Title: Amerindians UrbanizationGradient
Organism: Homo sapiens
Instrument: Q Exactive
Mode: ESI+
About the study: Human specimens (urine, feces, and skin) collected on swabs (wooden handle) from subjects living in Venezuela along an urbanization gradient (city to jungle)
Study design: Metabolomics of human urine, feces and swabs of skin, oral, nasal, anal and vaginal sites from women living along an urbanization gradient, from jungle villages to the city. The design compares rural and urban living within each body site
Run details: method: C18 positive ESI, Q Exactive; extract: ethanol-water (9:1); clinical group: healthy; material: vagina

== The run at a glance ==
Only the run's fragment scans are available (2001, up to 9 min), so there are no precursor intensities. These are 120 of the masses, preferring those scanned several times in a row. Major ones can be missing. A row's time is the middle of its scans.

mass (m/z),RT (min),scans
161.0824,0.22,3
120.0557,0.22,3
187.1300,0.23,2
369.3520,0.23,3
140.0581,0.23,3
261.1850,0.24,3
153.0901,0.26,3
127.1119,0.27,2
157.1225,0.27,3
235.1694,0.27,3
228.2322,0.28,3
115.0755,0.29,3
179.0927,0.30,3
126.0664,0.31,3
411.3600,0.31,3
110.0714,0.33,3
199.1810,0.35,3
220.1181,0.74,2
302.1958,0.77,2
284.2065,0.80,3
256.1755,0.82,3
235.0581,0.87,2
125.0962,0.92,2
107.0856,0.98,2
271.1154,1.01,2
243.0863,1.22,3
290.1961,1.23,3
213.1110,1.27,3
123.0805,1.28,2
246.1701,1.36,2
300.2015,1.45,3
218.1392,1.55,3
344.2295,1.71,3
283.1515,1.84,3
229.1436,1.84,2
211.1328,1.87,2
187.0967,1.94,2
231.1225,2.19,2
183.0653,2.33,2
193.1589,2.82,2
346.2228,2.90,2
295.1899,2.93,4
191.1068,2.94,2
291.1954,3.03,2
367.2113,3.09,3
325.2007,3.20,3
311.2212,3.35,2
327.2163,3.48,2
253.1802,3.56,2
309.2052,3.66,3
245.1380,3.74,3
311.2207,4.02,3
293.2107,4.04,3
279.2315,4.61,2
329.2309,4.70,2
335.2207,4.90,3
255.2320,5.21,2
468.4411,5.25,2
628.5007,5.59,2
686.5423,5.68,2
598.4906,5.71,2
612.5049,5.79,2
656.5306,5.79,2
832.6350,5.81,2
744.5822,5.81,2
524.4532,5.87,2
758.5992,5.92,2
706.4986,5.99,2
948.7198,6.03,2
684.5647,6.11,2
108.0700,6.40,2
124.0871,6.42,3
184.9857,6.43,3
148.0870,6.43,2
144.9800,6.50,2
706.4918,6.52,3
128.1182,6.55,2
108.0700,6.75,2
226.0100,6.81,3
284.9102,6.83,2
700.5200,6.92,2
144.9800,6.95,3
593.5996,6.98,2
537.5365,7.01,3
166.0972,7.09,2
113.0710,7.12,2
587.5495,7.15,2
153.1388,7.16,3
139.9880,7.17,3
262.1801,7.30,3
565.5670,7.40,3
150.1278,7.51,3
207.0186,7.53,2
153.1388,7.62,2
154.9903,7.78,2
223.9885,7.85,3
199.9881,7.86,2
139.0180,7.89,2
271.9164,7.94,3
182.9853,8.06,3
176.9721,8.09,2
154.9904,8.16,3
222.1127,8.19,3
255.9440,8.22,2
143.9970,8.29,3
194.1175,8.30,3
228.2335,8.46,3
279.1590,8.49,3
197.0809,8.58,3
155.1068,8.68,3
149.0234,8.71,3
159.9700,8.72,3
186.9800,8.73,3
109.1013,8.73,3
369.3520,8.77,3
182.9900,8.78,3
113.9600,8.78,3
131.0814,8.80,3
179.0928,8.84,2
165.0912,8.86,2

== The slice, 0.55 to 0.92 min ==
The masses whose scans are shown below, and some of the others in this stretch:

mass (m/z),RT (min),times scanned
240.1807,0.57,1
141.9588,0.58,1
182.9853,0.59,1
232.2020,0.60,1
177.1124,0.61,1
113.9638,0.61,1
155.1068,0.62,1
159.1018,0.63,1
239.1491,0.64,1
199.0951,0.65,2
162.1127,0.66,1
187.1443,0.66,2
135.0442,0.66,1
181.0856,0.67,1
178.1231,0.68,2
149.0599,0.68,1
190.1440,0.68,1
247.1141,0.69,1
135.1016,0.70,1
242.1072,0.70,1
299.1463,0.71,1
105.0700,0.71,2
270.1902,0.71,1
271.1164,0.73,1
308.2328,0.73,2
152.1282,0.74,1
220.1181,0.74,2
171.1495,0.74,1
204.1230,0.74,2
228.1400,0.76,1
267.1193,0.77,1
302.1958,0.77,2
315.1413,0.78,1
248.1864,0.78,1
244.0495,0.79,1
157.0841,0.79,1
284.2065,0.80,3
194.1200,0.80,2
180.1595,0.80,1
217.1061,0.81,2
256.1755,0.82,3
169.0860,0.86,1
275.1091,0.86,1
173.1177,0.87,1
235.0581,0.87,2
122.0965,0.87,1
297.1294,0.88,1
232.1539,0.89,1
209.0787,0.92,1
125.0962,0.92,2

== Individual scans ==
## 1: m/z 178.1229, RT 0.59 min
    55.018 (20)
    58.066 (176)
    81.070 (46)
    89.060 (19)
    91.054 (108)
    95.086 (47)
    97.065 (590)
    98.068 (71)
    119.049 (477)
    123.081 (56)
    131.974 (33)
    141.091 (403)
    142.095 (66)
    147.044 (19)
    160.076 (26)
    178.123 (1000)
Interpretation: Mass differences fit C3H9N to 119.049. Tentatively trimethyl(phenacyl)azanium, C[N+](C)(C)CC(=O)c1ccccc1 (C11H16NO, [M]+). Confidence 0.69.
Chance of each structure for C11H16NO [M]+:
trimethyl(phenacyl)azanium, C[N+](C)(C)CC(=O)c1ccccc1 69%
other 31%

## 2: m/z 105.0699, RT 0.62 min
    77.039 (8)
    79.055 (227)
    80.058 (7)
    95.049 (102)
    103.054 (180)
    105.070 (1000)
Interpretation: Ion formula C8H9+; adduct and structure open.

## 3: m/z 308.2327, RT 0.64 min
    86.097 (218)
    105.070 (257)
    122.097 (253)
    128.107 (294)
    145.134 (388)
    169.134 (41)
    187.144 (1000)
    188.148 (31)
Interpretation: Tentative formulas, best first: C17H30N3O2+ 0.67. If C17H30N3O2+: assigned product ions: 187.144 C9H19N2O2+, 145.134 C7H17N2O+, 128.107 C7H14NO+, 122.097 C8H12N+, 105.070 C8H9+, 86.097 C5H12N+.

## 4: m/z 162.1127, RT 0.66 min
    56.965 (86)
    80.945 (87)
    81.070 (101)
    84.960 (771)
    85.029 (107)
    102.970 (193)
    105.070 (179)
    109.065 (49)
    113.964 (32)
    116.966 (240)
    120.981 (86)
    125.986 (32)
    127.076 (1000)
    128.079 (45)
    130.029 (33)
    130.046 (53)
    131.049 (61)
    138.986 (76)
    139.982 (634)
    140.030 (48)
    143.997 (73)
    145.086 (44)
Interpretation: Mass differences fit H2O + NH3 to 127.076. Ion C7H16NO3+, likely [M+NH4]+ of C7H12O3; structure open. Some main peaks are unassigned, so the spectrum may be mixed.

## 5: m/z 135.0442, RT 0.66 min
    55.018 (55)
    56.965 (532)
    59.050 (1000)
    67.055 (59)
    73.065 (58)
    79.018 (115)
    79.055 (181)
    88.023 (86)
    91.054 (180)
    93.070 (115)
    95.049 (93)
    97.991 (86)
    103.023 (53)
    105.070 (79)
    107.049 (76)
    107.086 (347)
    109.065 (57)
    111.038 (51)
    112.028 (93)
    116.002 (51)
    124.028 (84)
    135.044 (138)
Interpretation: Mass differences fit CO2 to 91.054. Ion formula C8H7O2+; adduct and structure open.

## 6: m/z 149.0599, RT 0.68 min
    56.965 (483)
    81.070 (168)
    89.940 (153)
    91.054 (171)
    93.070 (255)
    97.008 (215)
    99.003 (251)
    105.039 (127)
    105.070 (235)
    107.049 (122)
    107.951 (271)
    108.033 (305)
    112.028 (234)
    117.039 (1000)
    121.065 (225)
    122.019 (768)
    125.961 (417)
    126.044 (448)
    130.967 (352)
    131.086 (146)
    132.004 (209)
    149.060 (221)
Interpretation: Mass differences fit CO to 121.065, C2H2O to 107.049, CO2 to 105.070. Fragments: 121.065 C8H9O+, 105.070 C8H9+, 93.070 C7H9+, 91.054 C7H7+. Ion formula probably C9H9O2+. Some main peaks are unassigned, so the spectrum may be mixed.

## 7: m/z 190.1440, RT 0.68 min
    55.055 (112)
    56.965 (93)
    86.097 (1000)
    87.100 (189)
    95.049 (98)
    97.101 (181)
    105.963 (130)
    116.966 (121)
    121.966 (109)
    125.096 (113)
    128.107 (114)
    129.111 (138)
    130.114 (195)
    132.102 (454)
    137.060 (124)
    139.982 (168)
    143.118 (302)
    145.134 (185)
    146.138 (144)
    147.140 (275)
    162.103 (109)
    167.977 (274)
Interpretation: Peaks explained: 132.102 C6H14NO2+, 128.107 C7H14NO+, 97.101 C7H13+, 86.097 C5H12N+. Ion formula probably C9H20NO3+.

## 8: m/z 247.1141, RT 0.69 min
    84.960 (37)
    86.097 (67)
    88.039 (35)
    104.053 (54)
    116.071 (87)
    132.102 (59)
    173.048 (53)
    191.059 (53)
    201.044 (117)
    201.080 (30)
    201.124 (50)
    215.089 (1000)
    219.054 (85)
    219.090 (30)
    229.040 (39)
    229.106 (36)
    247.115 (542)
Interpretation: No annotation.

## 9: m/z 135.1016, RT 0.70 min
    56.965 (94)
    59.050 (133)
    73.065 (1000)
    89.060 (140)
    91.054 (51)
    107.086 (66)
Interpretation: Mass differences fit C2H6O to 89.060. Ion C6H15O3+, likely [M+H]+ of C6H14O3; structure open. This scan alone may not settle the call. Confidence 0.91.
Chance of each structure for C6H14O3 [M+H]+:
2-(2-Ethoxyethoxy)ethanol, CCOCCOCCO 47%
2-(1-ethoxyethoxy)ethanol, CCOC(C)OCCO 3%
other 50%

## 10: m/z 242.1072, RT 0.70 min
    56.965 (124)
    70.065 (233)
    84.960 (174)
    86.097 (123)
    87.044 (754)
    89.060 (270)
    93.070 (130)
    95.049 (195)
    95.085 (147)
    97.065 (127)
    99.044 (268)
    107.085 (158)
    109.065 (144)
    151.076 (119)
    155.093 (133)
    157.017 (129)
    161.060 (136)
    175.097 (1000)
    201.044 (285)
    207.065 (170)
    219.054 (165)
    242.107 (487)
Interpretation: Small ions: 107.085 C8H11+, 95.085 C7H11+, 95.049 C6H7O+, 89.060 C4H9O2+, 70.065 C4H8N+. Often a marker: 89.060 (polyethylene glycol unit), 70.065 (proline immonium); isomers are possible.

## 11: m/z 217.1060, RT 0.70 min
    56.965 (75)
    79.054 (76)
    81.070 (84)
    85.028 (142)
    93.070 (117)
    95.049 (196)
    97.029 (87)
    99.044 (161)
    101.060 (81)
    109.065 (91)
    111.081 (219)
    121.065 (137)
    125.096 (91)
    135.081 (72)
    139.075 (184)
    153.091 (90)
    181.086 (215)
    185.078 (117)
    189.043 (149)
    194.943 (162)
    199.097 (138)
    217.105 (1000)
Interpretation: Small ions: 111.081 C7H11O+, 99.044 C5H7O2+, 95.049 C6H7O+, 93.070 C7H9+, 85.028 C4H5O2+.

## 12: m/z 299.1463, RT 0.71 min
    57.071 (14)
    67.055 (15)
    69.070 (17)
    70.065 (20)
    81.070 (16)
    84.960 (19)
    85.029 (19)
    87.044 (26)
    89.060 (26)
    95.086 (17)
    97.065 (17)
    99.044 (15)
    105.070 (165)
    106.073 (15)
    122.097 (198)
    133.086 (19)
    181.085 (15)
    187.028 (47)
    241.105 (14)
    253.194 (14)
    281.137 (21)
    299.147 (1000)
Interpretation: Small ions: 122.097 C8H12N+, 105.070 C8H9+, 89.060 C4H9O2+, 87.044 C4H7O2+, 70.065 C4H8N+.

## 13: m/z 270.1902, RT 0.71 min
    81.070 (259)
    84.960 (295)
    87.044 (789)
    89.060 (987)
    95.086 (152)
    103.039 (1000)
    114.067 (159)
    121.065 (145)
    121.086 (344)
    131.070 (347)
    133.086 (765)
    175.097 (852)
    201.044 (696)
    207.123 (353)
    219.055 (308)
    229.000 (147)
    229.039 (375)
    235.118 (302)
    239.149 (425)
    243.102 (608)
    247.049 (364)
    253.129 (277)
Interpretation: Mass differences fit CH5N to 239.149. Small ions: 95.086 C7H11+, 81.070 C6H9+.

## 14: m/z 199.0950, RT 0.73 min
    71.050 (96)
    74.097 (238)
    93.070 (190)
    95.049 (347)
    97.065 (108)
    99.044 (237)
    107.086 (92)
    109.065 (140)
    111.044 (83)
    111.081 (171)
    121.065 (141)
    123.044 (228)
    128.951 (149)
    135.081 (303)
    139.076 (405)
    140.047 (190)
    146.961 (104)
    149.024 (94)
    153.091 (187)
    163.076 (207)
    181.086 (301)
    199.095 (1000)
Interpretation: Small ions: 135.081 C9H11O+, 123.044 C7H7O2+, 99.044 C5H7O2+, 95.049 C6H7O+, 93.070 C7H9+.

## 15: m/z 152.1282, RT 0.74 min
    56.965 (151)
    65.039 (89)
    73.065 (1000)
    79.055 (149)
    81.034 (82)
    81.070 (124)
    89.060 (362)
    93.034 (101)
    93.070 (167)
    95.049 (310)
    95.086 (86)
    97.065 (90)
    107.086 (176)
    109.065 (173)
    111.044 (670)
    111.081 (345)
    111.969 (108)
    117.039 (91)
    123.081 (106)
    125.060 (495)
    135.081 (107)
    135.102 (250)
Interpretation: Comes out with scan 9, and the two masses fit one molecule, C6H14O3, as [M+H]+ there and [M+NH4]+ here. Mass differences fit NH3 to 135.102. Tentatively 2-(2-Ethoxyethoxy)ethanol, CCOCCOCCO (C6H14O3, [M+NH4]+). Some main peaks are unassigned, so the spectrum may be mixed.

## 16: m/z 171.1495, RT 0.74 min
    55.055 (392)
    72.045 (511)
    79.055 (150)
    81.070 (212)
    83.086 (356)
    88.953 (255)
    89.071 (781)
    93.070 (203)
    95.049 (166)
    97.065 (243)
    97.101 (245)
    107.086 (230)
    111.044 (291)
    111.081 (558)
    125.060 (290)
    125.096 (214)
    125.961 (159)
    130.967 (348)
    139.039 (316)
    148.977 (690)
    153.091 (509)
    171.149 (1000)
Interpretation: Fragments: 111.081 C7H11O+, 89.071 C3H9N2O+, 72.045 C3H6NO+. Ion C9H19N2O+, likely [M+H]+ of C9H18N2O; structure open. Confidence 0.74.

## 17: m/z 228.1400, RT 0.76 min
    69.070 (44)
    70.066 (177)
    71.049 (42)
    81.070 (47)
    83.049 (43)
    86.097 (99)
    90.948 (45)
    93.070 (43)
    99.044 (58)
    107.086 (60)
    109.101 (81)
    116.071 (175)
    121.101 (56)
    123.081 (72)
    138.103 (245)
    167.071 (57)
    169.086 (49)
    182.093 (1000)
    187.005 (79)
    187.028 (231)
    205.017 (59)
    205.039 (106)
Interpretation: Small ions: 109.101 C8H13+, 107.086 C8H11+, 86.097 C5H12N+, 70.066 C4H8N+. Often a marker: 70.066 (proline immonium); isomers are possible.

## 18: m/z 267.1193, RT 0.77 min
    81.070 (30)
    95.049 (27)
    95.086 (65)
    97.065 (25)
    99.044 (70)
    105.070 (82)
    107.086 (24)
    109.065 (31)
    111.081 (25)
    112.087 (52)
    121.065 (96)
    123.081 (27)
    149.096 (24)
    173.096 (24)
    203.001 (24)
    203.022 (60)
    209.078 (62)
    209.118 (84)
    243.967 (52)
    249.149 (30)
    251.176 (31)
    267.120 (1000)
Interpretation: Ion formula probably C12H20NaO5+. This scan alone may not settle the call. Confidence 0.65.

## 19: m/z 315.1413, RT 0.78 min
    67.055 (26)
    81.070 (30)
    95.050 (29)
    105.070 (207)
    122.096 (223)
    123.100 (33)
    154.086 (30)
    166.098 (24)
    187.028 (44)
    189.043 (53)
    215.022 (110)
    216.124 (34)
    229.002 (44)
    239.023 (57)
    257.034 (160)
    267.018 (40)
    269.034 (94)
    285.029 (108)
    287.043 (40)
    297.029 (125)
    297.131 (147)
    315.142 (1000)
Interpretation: Mass differences fit H2O to 297.131. Small ions: 122.096 C8H12N+, 105.070 C8H9+, 95.050 C6H7O+, 81.070 C6H9+, 67.055 C5H7+.

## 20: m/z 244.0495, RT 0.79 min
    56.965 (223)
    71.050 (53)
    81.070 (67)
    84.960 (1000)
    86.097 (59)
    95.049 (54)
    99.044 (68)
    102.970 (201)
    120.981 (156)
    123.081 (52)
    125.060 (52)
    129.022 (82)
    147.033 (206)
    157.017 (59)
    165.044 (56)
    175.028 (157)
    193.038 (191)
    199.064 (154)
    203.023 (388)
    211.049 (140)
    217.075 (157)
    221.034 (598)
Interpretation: Probably not a sample metabolite as such: calcium adduct ion, CaC8H14NO5+. Confidence 0.68.

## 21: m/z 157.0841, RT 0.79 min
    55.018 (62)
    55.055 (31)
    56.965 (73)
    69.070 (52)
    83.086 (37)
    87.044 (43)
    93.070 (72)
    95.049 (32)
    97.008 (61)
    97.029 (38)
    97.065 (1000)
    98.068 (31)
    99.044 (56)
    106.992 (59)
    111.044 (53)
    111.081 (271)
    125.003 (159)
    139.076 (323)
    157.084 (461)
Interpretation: Elutes with scan 15, and the two masses fit one molecule, C6H14O3, as [M+NH4]+ there and [M+Na]+ here. So this ion is probably C6H14NaO3+.

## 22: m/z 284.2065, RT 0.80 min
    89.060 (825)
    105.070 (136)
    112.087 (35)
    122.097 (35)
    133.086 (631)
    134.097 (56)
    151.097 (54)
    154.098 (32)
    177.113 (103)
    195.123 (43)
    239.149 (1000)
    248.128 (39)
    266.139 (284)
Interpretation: Mass differences fit C2H7N to 239.149. Tentatively 3,6,9,12,15-Pentaoxaheptadecan-1-ol, CCOCCOCCOCCOCCOCCO (C12H26O6, [M+NH4]+). Confidence 0.53. Class: Organooxygen compounds.
Chance of each structure for C12H26O6 [M+NH4]+:
3,6,9,12,15-Pentaoxaheptadecan-1-ol, CCOCCOCCOCCOCCOCCO 53%
other 47%

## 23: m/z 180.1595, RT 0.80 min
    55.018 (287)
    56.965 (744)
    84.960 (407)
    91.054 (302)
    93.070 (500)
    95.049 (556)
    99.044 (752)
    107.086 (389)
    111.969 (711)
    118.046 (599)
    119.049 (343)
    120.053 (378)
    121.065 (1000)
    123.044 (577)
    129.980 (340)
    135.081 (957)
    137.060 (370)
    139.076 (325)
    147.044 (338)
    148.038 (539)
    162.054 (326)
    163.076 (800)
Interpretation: Ion formula probably C8H22NO3+. This ion alone may not settle the call. Some main peaks are unassigned, so the spectrum may be mixed.

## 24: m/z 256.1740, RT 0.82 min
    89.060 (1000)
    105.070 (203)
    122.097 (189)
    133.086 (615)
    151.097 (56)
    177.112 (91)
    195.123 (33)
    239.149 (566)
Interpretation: Ion formula probably C13H23N2O3+. What was isolated is the M+1 isotope of that ion. Confidence 0.52.

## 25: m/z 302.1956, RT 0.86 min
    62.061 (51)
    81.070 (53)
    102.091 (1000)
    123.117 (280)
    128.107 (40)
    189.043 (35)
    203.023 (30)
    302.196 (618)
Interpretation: Peaks explained: 123.117 C9H15+, 102.091 C5H12NO+, 81.070 C6H9+, 62.061 C2H8NO+. Tentatively CC1(C)CC(OC(=O)CCC(=O)O)CC(C)(C)N1CCO (C15H27NO5, [M+H]+). Confidence 0.64.
Chance of each structure for C15H27NO5 [M+H]+:
CC1(C)CC(OC(=O)CCC(=O)O)CC(C)(C)N1CCO 64%
CC1(C)CC(O)CC(C)(C)N1CCOC(=O)CCC(=O)O 5%
CCON1C(C)(C)CC(OC(=O)CCC(=O)O)CC1(C)C 4%
CC(O)N1C(C)(C)CC(OC(=O)CCC(=O)O)CC1(C)C 3%
other 24%

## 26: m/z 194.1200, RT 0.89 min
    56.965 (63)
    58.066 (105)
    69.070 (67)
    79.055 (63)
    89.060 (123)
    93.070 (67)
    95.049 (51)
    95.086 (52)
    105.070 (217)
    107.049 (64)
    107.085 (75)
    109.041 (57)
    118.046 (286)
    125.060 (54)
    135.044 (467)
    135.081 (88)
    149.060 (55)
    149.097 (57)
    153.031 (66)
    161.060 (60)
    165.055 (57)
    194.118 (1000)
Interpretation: Small ions: 149.097 C10H13O+, 89.060 C4H9O2+, 69.070 C5H9+, 58.066 C3H8N+. Often a marker: 89.060 (polyethylene glycol unit); isomers are possible.

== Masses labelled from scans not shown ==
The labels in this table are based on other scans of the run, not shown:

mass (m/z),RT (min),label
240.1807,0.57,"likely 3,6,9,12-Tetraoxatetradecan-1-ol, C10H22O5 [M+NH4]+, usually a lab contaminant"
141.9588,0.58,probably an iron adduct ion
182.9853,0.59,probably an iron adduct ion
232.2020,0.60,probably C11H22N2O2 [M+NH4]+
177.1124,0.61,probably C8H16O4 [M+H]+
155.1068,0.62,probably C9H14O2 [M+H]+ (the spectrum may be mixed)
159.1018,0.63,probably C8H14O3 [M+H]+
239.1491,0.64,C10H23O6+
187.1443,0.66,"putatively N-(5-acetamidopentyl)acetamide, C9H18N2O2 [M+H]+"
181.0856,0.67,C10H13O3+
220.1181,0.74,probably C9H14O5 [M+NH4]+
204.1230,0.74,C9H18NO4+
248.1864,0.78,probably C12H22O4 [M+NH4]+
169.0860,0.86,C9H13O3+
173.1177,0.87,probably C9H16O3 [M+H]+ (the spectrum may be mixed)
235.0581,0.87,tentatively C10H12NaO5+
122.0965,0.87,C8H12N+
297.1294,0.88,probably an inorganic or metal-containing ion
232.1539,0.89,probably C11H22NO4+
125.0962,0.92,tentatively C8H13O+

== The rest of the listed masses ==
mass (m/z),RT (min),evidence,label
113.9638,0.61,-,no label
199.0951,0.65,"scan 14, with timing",probably [M+Na]+ of the molecule that gives 177.1124 (C8H16O4)
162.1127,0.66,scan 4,probably C7H12O3 [M+NH4]+ (the spectrum may be mixed)
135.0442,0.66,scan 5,probably C8H7O2+
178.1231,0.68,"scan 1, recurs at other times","tentatively trimethyl(phenacyl)azanium, C11H16NO [M]+ (perhaps background, or a peak's tail)"
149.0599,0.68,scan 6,tentatively C9H9O2+ (the spectrum may be mixed)
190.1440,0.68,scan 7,tentatively C9H20NO3+
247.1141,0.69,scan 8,no label
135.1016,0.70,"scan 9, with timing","probably [M+H]+ of the molecule that gives 152.1282 (tentatively 2-(2-Ethoxyethoxy)ethanol), usually a lab contaminant"
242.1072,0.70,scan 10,no label
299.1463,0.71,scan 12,no label
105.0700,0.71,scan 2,probably C8H9+
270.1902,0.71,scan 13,no label
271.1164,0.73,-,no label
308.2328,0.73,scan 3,no label
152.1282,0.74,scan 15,"tentatively 2-(2-Ethoxyethoxy)ethanol, C6H14O3 [M+NH4]+ (the spectrum may be mixed), usually a lab contaminant"
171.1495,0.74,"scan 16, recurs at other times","probably C9H18N2O [M+H]+ (perhaps background, or a peak's tail)"
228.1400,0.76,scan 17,no label
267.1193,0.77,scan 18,tentatively C12H20NaO5+
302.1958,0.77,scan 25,"tentatively CC1(C)CC(OC(=O)CCC(=O)O)CC(C)(C)N1CCO, C15H27NO5 [M+H]+, usually a lab contaminant"
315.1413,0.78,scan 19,no label
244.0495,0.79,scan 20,probably a calcium adduct ion
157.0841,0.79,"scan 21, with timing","probably [M+Na]+ of the molecule that gives 152.1282 (tentatively 2-(2-Ethoxyethoxy)ethanol), usually a lab contaminant"
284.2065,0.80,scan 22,"tentatively 3,6,9,12,15-Pentaoxaheptadecan-1-ol, C12H26O6 [M+NH4]+, usually a lab contaminant"
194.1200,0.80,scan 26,no label
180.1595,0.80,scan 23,tentatively C8H22NO3+ (the spectrum may be mixed)
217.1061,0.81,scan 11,no label
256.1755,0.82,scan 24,perhaps an isotope peak of C13H23N2O3+
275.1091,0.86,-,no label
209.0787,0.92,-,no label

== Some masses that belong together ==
- At 0.61 min, 2 masses probably come from one molecule, C8H16O4: 177.1124 [M+H]+ and 199.0951 [M+Na]+.
- At 0.74 min, 3 masses probably come from one molecule, tentatively 2-(2-Ethoxyethoxy)ethanol (C6H14O3), usually a lab contaminant: 152.1282 [M+NH4]+, 135.1016 [M+H]+ and 157.0841 [M+Na]+.